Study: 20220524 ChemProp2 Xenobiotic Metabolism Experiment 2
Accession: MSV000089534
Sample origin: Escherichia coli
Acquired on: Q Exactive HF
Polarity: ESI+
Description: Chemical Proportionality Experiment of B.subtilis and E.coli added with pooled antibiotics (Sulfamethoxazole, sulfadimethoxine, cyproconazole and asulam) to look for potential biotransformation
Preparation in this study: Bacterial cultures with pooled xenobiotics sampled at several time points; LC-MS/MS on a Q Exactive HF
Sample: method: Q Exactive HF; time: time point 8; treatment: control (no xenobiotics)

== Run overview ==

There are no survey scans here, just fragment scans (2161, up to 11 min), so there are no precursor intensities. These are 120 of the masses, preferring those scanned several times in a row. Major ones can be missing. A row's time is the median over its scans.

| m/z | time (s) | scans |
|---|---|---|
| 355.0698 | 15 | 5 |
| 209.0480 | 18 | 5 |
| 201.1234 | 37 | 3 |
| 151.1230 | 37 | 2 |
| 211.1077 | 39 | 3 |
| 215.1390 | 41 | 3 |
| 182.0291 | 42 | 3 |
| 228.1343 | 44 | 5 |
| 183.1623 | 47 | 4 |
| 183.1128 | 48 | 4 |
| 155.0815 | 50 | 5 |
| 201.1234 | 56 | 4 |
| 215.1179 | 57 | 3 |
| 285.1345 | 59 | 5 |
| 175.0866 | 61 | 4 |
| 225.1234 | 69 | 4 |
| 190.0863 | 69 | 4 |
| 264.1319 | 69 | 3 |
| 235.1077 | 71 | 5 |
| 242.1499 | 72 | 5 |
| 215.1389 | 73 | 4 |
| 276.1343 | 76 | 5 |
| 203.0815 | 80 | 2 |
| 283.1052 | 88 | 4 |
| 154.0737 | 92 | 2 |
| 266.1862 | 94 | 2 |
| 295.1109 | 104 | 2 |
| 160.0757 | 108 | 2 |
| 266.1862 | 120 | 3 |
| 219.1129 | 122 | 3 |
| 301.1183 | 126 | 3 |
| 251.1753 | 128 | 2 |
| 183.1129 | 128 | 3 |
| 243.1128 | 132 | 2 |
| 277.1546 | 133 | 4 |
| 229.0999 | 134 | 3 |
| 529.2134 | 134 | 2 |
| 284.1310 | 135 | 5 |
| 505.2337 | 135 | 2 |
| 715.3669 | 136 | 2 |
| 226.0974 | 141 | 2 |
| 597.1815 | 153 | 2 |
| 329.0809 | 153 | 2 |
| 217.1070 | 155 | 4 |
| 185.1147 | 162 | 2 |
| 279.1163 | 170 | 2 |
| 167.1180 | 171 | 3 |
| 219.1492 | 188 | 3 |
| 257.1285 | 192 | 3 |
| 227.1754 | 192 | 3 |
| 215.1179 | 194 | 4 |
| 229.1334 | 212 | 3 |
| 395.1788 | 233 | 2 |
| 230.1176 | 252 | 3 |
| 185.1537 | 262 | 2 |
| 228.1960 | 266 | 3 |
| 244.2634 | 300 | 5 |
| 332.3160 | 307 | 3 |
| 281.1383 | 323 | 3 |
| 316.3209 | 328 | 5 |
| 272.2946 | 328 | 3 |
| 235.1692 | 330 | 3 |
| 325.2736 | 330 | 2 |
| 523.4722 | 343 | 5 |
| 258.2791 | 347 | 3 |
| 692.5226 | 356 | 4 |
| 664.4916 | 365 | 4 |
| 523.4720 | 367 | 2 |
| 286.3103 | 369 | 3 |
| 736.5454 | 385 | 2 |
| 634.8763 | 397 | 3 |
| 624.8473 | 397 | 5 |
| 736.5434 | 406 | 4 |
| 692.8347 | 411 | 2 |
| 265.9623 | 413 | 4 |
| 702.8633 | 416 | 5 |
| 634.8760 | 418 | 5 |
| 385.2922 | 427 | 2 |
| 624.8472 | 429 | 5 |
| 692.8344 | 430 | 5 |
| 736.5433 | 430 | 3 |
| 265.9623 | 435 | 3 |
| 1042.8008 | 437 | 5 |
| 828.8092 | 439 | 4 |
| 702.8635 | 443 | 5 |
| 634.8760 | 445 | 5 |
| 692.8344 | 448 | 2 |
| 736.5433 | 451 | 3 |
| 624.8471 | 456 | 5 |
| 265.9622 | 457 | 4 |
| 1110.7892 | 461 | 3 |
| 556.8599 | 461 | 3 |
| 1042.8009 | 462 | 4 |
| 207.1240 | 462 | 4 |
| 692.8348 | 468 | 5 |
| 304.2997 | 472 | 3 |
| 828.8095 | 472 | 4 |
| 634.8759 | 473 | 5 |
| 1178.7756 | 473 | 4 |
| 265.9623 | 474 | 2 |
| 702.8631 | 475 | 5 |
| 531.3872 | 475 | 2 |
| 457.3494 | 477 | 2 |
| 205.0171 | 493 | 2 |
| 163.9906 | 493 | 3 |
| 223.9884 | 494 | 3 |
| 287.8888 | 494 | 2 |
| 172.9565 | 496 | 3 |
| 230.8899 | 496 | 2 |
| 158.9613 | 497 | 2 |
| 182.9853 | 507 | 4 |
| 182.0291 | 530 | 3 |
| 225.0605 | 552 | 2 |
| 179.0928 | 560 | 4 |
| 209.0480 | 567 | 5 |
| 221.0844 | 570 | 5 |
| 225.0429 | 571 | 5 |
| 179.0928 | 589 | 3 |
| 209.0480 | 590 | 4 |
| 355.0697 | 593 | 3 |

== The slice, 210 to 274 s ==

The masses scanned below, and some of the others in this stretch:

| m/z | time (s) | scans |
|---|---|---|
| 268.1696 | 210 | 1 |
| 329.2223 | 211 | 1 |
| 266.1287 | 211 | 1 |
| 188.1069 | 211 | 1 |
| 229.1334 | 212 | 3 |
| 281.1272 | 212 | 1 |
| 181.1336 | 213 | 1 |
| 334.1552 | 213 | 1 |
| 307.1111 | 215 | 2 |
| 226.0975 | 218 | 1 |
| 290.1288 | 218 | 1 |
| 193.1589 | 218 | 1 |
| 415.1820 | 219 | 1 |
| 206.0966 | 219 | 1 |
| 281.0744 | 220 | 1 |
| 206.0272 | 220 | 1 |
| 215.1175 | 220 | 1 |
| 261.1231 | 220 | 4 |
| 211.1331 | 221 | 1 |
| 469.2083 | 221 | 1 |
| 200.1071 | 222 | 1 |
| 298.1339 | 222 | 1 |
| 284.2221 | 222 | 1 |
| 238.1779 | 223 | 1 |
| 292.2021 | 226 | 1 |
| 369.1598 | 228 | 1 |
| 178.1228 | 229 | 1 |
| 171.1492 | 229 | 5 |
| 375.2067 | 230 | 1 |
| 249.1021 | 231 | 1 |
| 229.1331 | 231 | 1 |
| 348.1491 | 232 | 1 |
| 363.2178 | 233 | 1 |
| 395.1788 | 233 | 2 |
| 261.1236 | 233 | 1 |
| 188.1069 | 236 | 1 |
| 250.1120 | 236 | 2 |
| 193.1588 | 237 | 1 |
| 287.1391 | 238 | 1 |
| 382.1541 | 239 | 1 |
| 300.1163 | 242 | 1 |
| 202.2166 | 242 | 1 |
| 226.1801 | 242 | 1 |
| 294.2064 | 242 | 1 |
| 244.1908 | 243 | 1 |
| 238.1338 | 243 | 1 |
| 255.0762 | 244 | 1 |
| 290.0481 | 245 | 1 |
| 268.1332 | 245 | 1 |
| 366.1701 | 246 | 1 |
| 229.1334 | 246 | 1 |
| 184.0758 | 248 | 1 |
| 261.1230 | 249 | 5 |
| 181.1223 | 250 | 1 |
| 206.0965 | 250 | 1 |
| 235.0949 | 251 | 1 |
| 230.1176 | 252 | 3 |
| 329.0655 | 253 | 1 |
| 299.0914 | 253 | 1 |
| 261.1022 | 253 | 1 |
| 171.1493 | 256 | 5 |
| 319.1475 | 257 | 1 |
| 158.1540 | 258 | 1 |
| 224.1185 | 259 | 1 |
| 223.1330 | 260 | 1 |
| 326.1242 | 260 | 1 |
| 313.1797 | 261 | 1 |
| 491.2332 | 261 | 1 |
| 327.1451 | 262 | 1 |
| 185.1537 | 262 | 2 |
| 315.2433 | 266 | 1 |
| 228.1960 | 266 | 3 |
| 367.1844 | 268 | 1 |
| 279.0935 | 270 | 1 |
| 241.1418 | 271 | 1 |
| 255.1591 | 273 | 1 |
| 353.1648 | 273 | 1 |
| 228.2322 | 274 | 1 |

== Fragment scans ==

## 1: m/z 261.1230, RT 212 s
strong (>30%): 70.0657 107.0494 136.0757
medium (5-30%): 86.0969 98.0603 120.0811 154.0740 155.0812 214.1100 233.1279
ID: [M+H]+ of cyclo(tyrosyl-prolyl) (C14H16N2O3); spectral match. O=C1C(Cc2ccc(O)cc2)N=C(O)C2CCCN12 A positional isomer or stereoisomer could give the same spectrum.

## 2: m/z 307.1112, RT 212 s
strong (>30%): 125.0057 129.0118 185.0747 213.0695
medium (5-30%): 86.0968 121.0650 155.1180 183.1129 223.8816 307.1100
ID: Ion C15H19N2O3S+; neutral C15H18N2O3S, RDBE 8; structure open.

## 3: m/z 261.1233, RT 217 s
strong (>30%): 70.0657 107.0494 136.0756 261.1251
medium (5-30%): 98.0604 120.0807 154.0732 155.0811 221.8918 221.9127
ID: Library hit: cyclo(tyrosyl-prolyl); C14H16N2O3; [M+H]+; O=C1C(Cc2ccc(O)cc2)N=C(O)C2CCCN12.

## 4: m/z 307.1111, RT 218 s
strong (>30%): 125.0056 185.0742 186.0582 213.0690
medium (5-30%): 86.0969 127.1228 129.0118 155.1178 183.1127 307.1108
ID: Low-mass fragments fit 155.1178 C8H15N2O+, 127.1228 C7H15N2+, 86.0969 C5H12N+. Ranked ion formulas (unconfirmed): C15H19N2O3S+, score 0.75. Top candidate: [M+H]+ of C15H18N2O3S. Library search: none.

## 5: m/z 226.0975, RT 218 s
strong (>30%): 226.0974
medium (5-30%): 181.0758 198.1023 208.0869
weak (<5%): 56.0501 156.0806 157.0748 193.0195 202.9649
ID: Likely formula C13H11N3O ([M+H]+, ion C13H12N3O+). Confidence 0.97.

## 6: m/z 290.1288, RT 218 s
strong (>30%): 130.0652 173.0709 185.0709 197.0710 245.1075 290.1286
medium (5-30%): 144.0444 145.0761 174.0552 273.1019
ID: Ion formula C18H16N3O+; adduct and structure open. Confidence 1.00.
Chance of each structure for C18H15N3O [M+H]+: 2,2-bis(1H-indol-3-yl)acetamide, NC(=O)C(c1c[nH]c2ccccc12)c1c[nH]c2ccccc12, p=13%; O=C1CC2c3ccccc3NC2c2[nH]c3ccccc3c2N1, p=7%; O=C(NCc1c[nH]c2ccccc12)c1cc2ccccc2[nH]1 (in silico), p=5%; 3-(1H-indol-3-ylmethyl)-1,3-dihydro-1,4-benzodiazepin-2-one, O=C1Nc2ccccc2C=NC1Cc1c[nH]c2ccccc12, p=4%; other, p=71%

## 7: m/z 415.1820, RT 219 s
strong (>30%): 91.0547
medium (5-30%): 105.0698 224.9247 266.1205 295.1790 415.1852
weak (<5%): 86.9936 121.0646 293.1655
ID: Low-mass fragments fit 105.0698 C8H9+, 91.0547 C7H7+. Commonly read as 91.0547 (benzyl or tropylium), though other structures fit. No formula scored well. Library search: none.

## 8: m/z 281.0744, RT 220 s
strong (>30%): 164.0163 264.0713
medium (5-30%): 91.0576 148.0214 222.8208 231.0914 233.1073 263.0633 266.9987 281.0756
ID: Likely formula C16H12N2OS ([M+H]+, ion C16H13N2OS+). Confidence 0.98.
Chance of each structure for C16H12N2OS [M+H]+: 3-(1H-indol-3-ylsulfinyl)-1H-indole, O=S(c1c[nH]c2ccccc12)c1c[nH]c2ccccc12, p=34%; 2-(1H-indol-2-ylsulfinyl)-1H-indole, O=S(c1cc2ccccc2[nH]1)c1cc2ccccc2[nH]1, p=10%; other, p=56%

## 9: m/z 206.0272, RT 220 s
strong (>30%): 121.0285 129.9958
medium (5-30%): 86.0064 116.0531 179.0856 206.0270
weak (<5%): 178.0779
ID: Ion formula C10H8NO2S+; adduct and structure open. Confidence 0.98. Likely class: Organooxygen compounds.

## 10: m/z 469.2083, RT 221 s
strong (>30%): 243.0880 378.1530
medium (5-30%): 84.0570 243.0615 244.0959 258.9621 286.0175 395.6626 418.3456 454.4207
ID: Ranked ion formulas (unconfirmed): C24H29N4O6+, score 0.23. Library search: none.

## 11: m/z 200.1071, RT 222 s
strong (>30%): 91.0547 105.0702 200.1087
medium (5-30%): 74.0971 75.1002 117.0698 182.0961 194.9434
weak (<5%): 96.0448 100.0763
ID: Ion formula C13H14NO+; adduct and structure open. Confidence 1.00.

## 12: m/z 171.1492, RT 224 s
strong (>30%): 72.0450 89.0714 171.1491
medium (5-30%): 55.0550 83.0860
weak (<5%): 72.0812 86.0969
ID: Likely formula C9H18N2O ([M+H]+, ion C9H19N2O+). Confidence 0.90.
Chance of each structure for C9H18N2O [M+H]+: 3-Cyclohexyl-1,1-dimethylurea, CN(C)C(=O)NC1CCCCC1, p=28%; other, p=72%

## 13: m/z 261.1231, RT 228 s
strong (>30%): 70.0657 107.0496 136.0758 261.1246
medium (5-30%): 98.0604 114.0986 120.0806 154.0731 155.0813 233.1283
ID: cyclo(tyrosyl-prolyl), C14H16N2O3, [M+H]+, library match (level 2). SMILES O=C1C(Cc2ccc(O)cc2)N=C(O)C2CCCN12

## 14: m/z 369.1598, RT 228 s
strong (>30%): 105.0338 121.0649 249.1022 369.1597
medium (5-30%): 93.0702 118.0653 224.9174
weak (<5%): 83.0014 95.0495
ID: Low-mass fragments fit 121.0649 C8H9O+, 118.0653 C8H8N+, 93.0702 C7H9+. Ranked ion formulas (unconfirmed): C24H21N2O2+, score 0.87. Top candidate: [M+H]+ of C24H20N2O2. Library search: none.

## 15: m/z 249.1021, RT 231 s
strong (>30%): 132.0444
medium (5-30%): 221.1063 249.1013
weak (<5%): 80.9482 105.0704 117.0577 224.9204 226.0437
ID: Precursor loses CO to 221.1063. Likely formula C16H12N2O ([M+H]+, ion C16H13N2O+). Confidence 0.74.

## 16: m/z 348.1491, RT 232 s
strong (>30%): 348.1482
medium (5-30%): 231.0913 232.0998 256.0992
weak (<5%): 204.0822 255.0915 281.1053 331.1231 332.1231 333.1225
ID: Likely formula C24H17N3 ([M+H]+, ion C24H18N3+). Confidence 0.97. Likely class: Indoles and derivatives.
Chance of each structure for C24H17N3 [M+H]+: 2,3-bis(1H-indol-2-yl)-1H-indole, c1ccc2[nH]c(-c3[nH]c4ccccc4c3-c3cc4ccccc4[nH]3)cc2c1, p=10%; 2,3-bis(1H-indol-3-yl)-1H-indole, c1ccc2c(-c3[nH]c4ccccc4c3-c3c[nH]c4ccccc34)c[nH]c2c1, p=10%; 2,6-bis(1H-indol-2-yl)-1H-indole, c1ccc2[nH]c(-c3ccc4cc(-c5cc6ccccc6[nH]5)[nH]c4c3)cc2c1, p=9%; 2-(5,12-dihydroindolo[3,2-c]carbazol-6-yl)aniline, Nc1ccccc1-c1cc2c3ccccc3[nH]c2c2c1[nH]c1ccccc12, p=5%; 3,5-bis(1H-indol-2-yl)-1H-indole, c1ccc2[nH]c(-c3ccc4[nH]cc(-c5cc6ccccc6[nH]5)c4c3)cc2c1, p=4%; other, p=62%

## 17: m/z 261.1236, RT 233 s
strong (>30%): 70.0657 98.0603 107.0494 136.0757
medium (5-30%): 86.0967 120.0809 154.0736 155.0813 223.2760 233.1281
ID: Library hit: cyclo(tyrosyl-prolyl); C14H16N2O3; [M+H]+; O=C1C(Cc2ccc(O)cc2)N=C(O)C2CCCN12.

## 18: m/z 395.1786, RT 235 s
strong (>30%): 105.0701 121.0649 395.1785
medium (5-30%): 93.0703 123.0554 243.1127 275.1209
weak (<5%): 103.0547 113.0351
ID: Ion formula C23H27N2O2S+; adduct and structure open. Confidence 0.98.

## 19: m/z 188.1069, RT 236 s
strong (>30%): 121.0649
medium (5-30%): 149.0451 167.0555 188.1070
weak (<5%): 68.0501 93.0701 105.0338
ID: Ion formula C12H14NO+; adduct and structure open. Confidence 0.92.

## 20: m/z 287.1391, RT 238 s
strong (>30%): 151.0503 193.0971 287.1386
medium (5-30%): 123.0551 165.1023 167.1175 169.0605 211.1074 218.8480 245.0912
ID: Likely formula C16H18N2O3 ([M+H]+, ion C16H19N2O3+). Confidence 0.97.

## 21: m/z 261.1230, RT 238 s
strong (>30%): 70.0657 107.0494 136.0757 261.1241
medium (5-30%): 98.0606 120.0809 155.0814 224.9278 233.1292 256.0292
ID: [M+H]+ of cyclo(tyrosyl-prolyl) (C14H16N2O3); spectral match. O=C1C(Cc2ccc(O)cc2)N=C(O)C2CCCN12

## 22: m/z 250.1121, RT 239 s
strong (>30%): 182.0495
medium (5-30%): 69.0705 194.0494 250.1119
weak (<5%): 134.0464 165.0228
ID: Ion formula C11H16N5S+; adduct and structure open. Confidence 1.00.

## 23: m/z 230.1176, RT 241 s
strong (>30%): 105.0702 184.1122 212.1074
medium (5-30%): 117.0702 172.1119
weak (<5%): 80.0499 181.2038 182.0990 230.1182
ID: Likely formula C14H15NO2 ([M+H]+, ion C14H16NO2+). Confidence 0.99.

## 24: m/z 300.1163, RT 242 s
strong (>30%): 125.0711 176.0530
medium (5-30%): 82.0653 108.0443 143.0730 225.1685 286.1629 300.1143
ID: Best ion formula, uncertain: C16H18N3OS+. Confidence 0.67.

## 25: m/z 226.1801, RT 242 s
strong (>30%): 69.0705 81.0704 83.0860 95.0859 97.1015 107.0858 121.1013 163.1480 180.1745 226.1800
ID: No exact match. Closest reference: FA 13:1;O2 ([M+H-H2O]+ 227.1642), shifted by -0.9840 (+HN -O). That gives C13H24NO2+. Most simply O replaced by NH (such as acid to amide), position undetermined. The scaffold is a hypothesis.

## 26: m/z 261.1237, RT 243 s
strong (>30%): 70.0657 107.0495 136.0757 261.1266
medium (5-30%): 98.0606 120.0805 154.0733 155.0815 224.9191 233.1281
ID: C14H16N2O3, seen as [M+H]+. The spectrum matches cyclo(tyrosyl-prolyl), C1CC2C(O)=NC(Cc3ccc(O)cc3)C(=O)N2C1 (MSI level 2).

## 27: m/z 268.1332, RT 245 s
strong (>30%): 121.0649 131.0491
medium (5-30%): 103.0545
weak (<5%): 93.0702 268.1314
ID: Ion formula C17H18NO2+; adduct and structure open. Confidence 1.00. Likely class: Cinnamic acids and derivatives.

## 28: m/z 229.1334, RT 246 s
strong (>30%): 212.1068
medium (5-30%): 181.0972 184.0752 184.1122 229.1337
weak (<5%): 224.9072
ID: Ion formula C14H17N2O+; adduct and structure open. Confidence 1.00.

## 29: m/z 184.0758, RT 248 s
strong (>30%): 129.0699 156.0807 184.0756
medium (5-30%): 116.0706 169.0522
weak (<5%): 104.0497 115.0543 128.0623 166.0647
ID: Ion formula C12H10NO+; adduct and structure open. Confidence 1.00.

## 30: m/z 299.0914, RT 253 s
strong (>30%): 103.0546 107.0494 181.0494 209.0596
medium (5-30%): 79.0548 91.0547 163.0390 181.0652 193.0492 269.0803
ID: Ion formula C17H15O5+; adduct and structure open. Confidence 1.00.

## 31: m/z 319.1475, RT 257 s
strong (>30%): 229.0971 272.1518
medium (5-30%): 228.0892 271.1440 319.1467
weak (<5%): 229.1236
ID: Ion C17H23N2O2S+; neutral C17H22N2O2S, RDBE 8; structure open.

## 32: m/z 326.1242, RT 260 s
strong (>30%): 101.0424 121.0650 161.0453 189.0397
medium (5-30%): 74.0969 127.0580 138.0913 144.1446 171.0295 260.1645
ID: Likely formula C16H23NO2S2 ([M+H]+, ion C16H24NO2S2+). Confidence 0.88.
Chance of each structure for C16H23NO2S2 [M+H]+: O=C(CCCCC1CCSS1)NCCc1ccc(O)cc1, p=42%; O=C(CCCCC1CCSS1)NC(CO)c1ccccc1, p=15%; 5-(1,2-dithiolan-3-yl)-N-(4-methoxybenzyl)pentanamide, COc1ccc(CNC(=O)CCCCC2CCSS2)cc1, p=8%; other, p=35%

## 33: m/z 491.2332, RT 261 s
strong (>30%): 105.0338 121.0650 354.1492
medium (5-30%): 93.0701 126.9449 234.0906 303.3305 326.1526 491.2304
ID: Low-mass fragments fit 121.0650 C8H9O+, 93.0701 C7H9+. No formula scored well. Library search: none.

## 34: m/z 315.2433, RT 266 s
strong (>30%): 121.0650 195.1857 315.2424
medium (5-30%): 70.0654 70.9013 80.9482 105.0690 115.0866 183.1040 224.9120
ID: C20H31N2O+ fits the precursor's mass; [M+H]+ of C20H30N2O. Structure not assigned.

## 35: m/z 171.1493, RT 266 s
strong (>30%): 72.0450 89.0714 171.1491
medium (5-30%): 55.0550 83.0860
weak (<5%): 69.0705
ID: Likely formula C9H18N2O ([M+H]+, ion C9H19N2O+). Confidence 0.90.
Chance of each structure for C9H18N2O [M+H]+: 3-Cyclohexyl-1,1-dimethylurea, CN(C)C(=O)NC1CCCCC1, p=28%; other, p=72%

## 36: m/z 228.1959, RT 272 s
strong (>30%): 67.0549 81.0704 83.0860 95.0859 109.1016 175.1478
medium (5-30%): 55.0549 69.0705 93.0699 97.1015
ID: Ion formula C13H26NO2+; adduct and structure open. Confidence 1.00. Likely class: Fatty Acyls.

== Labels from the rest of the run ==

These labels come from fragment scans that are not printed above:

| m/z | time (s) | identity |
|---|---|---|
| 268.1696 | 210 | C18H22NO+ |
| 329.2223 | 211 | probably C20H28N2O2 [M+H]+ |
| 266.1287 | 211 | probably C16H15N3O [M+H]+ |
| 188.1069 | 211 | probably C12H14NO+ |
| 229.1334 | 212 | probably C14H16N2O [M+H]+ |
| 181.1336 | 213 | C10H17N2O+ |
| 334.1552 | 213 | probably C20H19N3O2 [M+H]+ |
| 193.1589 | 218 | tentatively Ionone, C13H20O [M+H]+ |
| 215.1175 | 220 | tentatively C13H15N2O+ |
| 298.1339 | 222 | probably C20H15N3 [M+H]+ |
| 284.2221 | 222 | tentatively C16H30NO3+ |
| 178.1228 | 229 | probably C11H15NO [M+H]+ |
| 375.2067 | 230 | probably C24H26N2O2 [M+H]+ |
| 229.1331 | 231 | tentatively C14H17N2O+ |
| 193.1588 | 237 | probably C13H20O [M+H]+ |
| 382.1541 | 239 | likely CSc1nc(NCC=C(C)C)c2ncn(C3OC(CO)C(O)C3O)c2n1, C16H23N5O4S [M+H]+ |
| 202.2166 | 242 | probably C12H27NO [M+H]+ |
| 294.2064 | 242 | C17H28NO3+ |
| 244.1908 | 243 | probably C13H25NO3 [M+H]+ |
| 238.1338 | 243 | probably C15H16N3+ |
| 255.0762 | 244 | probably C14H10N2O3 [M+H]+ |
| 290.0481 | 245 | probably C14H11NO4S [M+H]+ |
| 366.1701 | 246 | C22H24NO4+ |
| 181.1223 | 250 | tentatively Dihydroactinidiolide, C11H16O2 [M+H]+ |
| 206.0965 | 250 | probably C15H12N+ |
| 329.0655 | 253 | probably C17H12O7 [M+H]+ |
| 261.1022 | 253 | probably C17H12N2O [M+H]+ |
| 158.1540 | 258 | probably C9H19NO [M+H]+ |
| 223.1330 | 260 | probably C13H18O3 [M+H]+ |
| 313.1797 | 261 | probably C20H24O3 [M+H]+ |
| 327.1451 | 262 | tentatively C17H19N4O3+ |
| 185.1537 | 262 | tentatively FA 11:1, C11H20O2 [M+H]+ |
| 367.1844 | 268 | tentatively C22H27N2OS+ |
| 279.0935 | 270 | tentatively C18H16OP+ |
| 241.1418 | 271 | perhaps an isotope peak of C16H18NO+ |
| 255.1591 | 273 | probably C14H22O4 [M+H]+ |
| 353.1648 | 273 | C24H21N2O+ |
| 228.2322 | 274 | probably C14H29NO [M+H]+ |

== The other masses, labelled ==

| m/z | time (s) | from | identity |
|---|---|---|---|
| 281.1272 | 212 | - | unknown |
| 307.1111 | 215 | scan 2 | C15H19N2O3S+ |
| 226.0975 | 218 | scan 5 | probably C13H11N3O [M+H]+ |
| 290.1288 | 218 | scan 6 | C18H16N3O+ |
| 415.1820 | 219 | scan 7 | unknown |
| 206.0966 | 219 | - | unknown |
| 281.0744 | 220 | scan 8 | probably C16H12N2OS [M+H]+ |
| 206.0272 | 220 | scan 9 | C10H8NO2S+ |
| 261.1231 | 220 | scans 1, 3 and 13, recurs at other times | putatively cyclo(tyrosyl-prolyl), C14H16N2O3 [M+H]+ (perhaps background, or a peak's tail) |
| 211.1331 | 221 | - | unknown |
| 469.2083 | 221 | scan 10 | unknown |
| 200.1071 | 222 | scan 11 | C13H14NO+ |
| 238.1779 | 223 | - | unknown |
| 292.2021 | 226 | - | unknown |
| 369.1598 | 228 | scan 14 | unknown |
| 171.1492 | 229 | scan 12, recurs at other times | probably C9H18N2O [M+H]+ (perhaps background, or a peak's tail) |
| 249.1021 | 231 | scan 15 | probably C16H12N2O [M+H]+ |
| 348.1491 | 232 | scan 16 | probably C24H17N3 [M+H]+ |
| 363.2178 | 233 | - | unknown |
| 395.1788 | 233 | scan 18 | C23H27N2O2S+ |
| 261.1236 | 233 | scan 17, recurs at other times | putatively cyclo(tyrosyl-prolyl), C14H16N2O3 [M+H]+ (perhaps background, or a peak's tail) |
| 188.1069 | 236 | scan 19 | C12H14NO+ |
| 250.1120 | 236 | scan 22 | C11H16N5S+ |
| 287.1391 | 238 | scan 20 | probably C16H18N2O3 [M+H]+ |
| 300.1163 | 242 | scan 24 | tentatively C16H18N3OS+ |
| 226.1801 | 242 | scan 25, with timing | probably [M+H-H2O]+ of the molecule that gives 244.1908 (C13H25NO3) |
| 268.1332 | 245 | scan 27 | C17H18NO2+ |
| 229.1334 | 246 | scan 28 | C14H17N2O+ |
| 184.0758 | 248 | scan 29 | C12H10NO+ |
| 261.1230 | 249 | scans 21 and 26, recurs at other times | putatively cyclo(tyrosyl-prolyl), C14H16N2O3 [M+H]+ (perhaps background, or a peak's tail) |
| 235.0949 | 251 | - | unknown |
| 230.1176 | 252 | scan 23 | probably C14H15NO2 [M+H]+ |
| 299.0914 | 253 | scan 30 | C17H15O5+ |
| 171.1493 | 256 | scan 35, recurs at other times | probably C9H18N2O [M+H]+ (perhaps background, or a peak's tail) |
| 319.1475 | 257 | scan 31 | C17H23N2O2S+ |
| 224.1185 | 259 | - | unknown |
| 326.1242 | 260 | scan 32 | probably C16H23NO2S2 [M+H]+ |
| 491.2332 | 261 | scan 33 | unknown |
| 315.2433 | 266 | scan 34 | probably C20H30N2O [M+H]+ |
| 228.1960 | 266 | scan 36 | C13H26NO2+ |

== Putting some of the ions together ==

- At 243 s, 2 masses probably come from one molecule, C13H25NO3: 244.1908 [M+H]+ and 226.1801 [M+H-H2O]+.